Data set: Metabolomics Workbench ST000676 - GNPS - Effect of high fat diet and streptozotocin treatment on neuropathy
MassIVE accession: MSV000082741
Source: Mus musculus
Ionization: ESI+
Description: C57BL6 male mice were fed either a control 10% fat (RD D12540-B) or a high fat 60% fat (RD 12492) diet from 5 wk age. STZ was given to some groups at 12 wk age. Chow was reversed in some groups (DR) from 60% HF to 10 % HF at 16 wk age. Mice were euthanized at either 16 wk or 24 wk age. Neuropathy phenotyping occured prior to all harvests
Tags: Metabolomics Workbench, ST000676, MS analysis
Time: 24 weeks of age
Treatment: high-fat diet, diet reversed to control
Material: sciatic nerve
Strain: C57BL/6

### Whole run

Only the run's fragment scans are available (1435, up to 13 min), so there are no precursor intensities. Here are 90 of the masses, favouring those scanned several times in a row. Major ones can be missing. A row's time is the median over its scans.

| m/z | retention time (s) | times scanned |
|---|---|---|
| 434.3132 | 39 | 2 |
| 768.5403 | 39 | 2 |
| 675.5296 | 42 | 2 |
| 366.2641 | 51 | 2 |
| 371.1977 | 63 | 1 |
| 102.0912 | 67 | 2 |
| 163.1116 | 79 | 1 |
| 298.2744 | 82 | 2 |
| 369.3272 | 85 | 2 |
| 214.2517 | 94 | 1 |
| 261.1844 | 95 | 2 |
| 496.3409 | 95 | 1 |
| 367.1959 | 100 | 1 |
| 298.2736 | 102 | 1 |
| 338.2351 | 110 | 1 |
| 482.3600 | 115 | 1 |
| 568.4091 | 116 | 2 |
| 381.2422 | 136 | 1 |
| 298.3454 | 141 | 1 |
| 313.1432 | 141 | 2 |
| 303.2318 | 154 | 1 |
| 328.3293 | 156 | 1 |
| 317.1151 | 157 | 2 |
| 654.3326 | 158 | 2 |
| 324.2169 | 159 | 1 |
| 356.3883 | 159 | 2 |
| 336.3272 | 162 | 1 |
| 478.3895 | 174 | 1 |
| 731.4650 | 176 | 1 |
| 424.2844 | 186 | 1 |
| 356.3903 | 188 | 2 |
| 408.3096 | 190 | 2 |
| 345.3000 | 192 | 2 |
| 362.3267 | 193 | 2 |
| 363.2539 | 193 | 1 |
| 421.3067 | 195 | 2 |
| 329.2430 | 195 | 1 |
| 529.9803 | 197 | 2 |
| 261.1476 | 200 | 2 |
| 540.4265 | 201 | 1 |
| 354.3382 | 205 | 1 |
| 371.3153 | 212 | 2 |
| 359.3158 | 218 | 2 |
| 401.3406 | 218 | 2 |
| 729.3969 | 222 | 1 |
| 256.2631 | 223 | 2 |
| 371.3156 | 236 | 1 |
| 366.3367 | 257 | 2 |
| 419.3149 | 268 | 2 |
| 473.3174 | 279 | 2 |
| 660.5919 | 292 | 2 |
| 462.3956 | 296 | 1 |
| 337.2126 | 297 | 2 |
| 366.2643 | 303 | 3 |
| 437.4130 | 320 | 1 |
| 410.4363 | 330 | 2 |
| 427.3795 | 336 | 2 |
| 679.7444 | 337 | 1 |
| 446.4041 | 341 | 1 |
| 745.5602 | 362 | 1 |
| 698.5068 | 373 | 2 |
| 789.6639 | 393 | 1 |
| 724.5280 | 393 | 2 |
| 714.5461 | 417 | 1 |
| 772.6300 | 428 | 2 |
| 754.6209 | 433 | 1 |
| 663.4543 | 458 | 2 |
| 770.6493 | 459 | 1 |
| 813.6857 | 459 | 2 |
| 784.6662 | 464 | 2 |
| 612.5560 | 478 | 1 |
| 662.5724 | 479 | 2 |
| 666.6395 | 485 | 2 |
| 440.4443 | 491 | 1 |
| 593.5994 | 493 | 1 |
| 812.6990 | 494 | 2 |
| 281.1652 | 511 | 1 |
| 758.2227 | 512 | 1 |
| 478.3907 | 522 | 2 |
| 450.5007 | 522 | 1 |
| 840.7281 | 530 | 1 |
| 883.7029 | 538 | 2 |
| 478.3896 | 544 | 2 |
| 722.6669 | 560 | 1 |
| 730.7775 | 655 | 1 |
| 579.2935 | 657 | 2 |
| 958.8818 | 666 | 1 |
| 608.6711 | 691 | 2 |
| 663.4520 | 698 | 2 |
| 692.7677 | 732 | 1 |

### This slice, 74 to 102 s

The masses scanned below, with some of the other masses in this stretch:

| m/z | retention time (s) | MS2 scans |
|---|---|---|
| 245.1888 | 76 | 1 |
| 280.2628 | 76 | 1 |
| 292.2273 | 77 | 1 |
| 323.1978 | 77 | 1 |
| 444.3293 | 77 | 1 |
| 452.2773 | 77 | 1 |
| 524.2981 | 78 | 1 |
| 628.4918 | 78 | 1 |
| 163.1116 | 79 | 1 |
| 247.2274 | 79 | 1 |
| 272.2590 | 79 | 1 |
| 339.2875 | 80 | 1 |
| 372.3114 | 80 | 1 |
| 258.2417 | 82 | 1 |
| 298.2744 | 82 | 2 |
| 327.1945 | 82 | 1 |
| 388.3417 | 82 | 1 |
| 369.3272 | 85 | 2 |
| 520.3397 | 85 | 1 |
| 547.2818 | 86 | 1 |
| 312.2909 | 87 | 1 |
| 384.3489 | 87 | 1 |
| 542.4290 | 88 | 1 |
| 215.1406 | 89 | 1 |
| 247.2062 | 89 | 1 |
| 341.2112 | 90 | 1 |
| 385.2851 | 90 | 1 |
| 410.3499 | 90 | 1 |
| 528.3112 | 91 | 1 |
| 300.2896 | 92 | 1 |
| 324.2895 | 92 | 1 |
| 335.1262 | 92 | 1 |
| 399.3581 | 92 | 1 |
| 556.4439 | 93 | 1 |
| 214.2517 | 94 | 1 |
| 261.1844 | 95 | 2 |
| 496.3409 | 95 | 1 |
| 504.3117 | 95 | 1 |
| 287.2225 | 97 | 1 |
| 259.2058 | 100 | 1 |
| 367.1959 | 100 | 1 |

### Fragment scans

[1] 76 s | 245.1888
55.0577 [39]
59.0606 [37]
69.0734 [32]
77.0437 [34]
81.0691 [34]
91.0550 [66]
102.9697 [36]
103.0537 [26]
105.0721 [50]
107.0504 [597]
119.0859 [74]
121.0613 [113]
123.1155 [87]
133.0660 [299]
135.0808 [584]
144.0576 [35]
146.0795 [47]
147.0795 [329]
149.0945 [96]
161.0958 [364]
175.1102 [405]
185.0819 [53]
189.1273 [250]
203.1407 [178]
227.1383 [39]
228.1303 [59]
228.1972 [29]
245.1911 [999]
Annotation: Mass differences fit C3H6 to 203.1407. Low-mass fragments fit 135.0808 C9H11O+, 119.0859 C9H11+, 91.0550 C7H7+, 81.0691 C6H9+.

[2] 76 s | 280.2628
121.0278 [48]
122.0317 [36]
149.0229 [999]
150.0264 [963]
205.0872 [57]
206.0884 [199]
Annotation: Ion formula probably C18H34NO+. Another ion of the same compound would help confirm this. Some main peaks are unassigned, so the spectrum may be mixed.

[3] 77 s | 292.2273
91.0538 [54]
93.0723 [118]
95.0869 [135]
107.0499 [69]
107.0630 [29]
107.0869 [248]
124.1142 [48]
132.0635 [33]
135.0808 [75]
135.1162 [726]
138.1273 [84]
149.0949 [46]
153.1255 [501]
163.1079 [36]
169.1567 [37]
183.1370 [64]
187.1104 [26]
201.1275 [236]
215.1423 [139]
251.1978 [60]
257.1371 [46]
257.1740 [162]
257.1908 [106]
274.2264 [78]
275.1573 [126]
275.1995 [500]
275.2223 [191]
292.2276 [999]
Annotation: Ion formula C18H30NO2+; adduct and structure open. (p = 1.00).
Fragment ions:
  91.0538 = C7H7+
  107.0499 = C7H7O+ (loss of C11H23NO)
  135.0808 = C9H11O+ (loss of C9H19NO)
  135.1162 = C10H15+ (loss of C8H15NO2)
  138.1273 = C9H16N+ (loss of C9H14O2)
  149.0949 = C10H13O+ (loss of C8H17NO)
  183.1370 = C11H19O2+ (loss of C7H11N)
  215.1423 = C15H19O+
  257.1908 = C18H25O+ (loss of H2O + NH3)
  275.1995 = C18H27O2+ (loss of NH3)
  275.2223 = C18H29NO+•
  292.2276 = precursor

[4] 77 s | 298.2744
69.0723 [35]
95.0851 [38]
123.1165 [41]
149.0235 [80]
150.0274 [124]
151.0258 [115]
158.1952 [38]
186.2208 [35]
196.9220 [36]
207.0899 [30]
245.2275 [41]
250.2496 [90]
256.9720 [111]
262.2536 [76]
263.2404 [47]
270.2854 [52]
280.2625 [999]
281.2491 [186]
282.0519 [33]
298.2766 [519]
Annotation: Likely formula C18H35NO2 ([M+H]+, ion C18H36NO2+). (p = 0.92).
Fragment ions:
  123.1165 = C9H15+ (loss of C9H21NO2)
  245.2275 = C18H29+ (loss of 2 H2O + NH3)
  262.2536 = C18H32N+ (loss of 2 H2O)
  280.2625 = C18H34NO+ (loss of H2O)
  298.2766 = precursor

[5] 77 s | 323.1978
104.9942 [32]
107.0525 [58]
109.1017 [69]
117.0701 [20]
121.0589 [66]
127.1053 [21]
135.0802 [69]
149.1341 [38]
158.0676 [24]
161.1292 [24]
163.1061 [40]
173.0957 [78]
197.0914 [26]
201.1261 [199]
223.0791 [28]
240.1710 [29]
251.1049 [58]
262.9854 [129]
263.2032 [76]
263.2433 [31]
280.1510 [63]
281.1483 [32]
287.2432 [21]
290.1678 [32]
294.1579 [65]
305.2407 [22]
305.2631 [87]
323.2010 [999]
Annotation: Low-mass fragments fit 117.0701 C9H9+, 109.1017 C8H13+.

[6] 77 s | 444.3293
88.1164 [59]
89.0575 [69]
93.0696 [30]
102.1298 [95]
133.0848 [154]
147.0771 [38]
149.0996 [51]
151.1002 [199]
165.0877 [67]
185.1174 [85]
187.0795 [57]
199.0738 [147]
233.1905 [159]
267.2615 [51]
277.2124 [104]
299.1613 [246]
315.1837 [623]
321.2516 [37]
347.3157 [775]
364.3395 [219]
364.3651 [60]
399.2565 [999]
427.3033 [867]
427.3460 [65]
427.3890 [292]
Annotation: Mass differences fit NH3 to 427.3033.

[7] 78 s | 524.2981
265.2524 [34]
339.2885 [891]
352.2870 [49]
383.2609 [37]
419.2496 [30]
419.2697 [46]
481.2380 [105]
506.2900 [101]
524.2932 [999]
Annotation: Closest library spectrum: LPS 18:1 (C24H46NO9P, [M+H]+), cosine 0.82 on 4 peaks; too weak to name it. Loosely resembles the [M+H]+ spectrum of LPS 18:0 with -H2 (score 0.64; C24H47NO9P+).

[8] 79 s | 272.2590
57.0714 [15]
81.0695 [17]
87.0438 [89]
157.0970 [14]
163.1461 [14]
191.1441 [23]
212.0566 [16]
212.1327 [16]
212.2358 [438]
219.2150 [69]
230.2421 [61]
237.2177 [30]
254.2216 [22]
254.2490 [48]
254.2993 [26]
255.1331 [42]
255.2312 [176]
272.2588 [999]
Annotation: Ion formula probably C16H34NO2+. This scan alone may not settle the call. (p = 0.88).
Fragment ions:
  87.0438 = C4H7O2+ (loss of C12H27N)
  212.2358 = C14H30N+ (loss of C2H4O2)
  254.2490 = C16H32NO+ (loss of H2O)
  255.2312 = C16H31O2+ (loss of NH3)
  272.2588 = precursor

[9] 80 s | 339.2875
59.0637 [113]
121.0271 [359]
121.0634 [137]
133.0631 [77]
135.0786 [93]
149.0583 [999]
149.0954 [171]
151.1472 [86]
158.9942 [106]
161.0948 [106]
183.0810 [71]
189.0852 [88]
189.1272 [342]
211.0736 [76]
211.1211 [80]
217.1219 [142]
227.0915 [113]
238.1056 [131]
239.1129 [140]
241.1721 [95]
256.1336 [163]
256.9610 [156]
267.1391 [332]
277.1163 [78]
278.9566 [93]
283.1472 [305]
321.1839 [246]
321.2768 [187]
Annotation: Mass differences fit H2O to 321.2768. Low-mass fragments fit 151.1472 C11H19+.

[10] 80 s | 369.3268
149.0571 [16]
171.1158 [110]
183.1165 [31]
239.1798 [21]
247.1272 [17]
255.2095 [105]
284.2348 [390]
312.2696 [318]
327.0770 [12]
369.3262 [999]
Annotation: Likely formula C25H40N2 ([M+H]+, ion C25H41N2+). (p = 0.89).
Fragment ions:
  171.1158 = C13H15+ (loss of C12H26N2)
  183.1165 = C14H15+ (loss of C11H26N2)
  239.1798 = C18H23+ (loss of C7H18N2)
  255.2095 = C19H27+ (loss of C6H14N2)
  312.2696 = C22H34N+ (loss of C3H7N)
  369.3262 = precursor

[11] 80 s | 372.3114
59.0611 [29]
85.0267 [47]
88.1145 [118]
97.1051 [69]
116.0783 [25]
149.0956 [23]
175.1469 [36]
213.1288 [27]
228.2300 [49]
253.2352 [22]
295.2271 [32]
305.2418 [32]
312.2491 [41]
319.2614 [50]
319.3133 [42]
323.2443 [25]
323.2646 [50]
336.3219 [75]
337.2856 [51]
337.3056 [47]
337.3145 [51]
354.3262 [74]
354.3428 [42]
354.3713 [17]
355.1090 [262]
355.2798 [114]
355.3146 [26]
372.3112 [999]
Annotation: Ion formula probably C21H42NO4+. The call may need more than this one scan.

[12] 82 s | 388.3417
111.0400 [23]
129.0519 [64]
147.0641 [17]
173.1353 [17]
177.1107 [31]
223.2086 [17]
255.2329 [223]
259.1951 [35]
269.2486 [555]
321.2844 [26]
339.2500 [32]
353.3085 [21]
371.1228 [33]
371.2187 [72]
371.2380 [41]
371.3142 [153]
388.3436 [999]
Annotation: Mass differences fit NH3 to 371.3142. Candidate ion formulas, none certain: C22H46NO4+ 0.89. If right, neutral C22H42O4, [M+NH4]+. Under C22H46NO4+: fragment formulas: 371.3142 C22H43O4+, 269.2486 C17H33O2+, 255.2329 C16H31O2+.

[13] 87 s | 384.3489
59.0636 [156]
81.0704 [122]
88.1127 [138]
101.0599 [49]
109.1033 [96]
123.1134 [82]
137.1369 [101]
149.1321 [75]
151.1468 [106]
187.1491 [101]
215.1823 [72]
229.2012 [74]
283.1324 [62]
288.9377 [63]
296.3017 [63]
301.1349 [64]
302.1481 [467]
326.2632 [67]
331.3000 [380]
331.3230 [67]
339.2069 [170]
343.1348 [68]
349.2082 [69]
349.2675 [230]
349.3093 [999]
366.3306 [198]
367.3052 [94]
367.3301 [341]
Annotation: Ion formula probably C23H46NO3+.

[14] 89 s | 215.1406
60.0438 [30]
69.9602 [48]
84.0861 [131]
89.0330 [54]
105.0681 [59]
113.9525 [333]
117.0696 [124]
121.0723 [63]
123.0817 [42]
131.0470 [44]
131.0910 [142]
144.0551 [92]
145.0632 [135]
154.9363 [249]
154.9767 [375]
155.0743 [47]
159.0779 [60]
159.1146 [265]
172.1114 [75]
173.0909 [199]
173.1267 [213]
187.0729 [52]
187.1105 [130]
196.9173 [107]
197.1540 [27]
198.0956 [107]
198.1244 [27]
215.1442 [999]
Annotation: Mass differences fit C4H8 to 159.0779. Low-mass fragments fit 172.1114 C12H14N+.

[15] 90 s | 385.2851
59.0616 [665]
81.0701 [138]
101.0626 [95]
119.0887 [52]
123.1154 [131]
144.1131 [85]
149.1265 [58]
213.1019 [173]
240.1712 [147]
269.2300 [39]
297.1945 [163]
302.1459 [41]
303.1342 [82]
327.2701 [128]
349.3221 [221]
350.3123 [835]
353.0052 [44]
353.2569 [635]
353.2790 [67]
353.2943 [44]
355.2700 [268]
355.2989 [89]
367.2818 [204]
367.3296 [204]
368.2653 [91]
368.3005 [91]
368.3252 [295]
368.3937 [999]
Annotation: Mass differences fit CH4O to 353.2569. Low-mass fragments fit 81.0701 C6H9+.

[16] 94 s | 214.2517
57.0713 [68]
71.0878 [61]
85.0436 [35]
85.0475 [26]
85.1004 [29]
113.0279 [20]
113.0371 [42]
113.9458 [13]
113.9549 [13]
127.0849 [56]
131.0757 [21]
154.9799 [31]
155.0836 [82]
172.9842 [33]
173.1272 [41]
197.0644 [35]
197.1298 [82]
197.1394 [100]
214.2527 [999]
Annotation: Ion formula probably C14H32N+. This scan alone may not settle the call.

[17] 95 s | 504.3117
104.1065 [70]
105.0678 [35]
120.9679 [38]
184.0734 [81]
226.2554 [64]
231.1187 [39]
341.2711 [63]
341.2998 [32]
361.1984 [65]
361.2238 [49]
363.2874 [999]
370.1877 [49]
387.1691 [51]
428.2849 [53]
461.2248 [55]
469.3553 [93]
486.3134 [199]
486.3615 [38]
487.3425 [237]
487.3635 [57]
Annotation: Ion formula probably C25H47NO7P+. (p = 0.59). Likely class: Glycerophospholipids.
Fragment ions:
  104.1065 = C5H14NO+
  184.0734 = C5H15NO4P+
  363.2874 = C23H39O3+ (loss of C2H8NO4P)

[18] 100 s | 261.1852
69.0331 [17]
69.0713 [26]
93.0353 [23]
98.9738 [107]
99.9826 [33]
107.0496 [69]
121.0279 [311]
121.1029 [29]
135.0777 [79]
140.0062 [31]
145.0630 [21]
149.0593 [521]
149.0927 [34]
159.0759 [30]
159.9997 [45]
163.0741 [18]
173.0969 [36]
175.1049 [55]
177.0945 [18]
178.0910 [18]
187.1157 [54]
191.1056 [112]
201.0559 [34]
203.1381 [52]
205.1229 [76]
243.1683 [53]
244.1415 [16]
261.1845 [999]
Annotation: Ion formula C17H25O2+; adduct and structure open. (p = 0.99).
Fragment ions:
  107.0496 = C7H7O+ (loss of C10H18O)
  121.0279 = C7H5O2+ (loss of C10H20)
  149.0593 = C9H9O2+ (loss of C8H16)
  173.0969 = C12H13O+ (loss of C5H12O)
  191.1056 = C12H15O2+ (loss of C5H10)
  205.1229 = C13H17O2+ (loss of C4H8)
  261.1845 = precursor

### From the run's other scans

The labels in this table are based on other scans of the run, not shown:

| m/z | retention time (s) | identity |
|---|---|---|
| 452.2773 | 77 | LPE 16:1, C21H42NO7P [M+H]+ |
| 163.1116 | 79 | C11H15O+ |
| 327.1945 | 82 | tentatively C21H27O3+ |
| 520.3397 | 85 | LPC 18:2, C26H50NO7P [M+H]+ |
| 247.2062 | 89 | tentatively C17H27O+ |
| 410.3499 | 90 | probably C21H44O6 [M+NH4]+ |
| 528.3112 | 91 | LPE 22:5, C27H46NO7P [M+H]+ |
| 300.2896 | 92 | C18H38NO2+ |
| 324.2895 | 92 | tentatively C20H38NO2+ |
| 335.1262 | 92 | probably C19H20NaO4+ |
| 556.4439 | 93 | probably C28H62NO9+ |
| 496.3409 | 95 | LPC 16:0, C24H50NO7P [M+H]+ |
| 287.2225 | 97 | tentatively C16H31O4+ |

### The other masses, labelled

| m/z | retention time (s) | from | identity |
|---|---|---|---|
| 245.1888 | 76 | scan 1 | unknown |
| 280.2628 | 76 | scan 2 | tentatively C18H34NO+ (the spectrum may be mixed) |
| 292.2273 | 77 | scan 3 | C18H30NO2+ |
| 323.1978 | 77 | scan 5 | unknown |
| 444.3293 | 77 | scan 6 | unknown |
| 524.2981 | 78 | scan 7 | unknown |
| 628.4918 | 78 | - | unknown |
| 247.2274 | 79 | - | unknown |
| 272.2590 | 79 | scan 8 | tentatively C16H34NO2+ |
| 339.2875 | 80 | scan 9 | unknown |
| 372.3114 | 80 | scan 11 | tentatively C21H42NO4+ |
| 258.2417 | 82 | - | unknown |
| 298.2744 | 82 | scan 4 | probably C18H35NO2 [M+H]+ |
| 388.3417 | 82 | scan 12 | unknown |
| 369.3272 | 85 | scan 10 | probably C25H40N2 [M+H]+ |
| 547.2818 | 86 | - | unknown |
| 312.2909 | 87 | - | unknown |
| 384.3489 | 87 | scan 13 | tentatively C23H46NO3+ |
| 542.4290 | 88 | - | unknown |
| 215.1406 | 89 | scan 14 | unknown |
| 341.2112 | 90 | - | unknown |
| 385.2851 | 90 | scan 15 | unknown |
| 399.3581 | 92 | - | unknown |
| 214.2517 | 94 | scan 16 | tentatively C14H32N+ |
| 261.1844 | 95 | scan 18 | C17H25O2+ |
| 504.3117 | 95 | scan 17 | tentatively C25H47NO7P+ |
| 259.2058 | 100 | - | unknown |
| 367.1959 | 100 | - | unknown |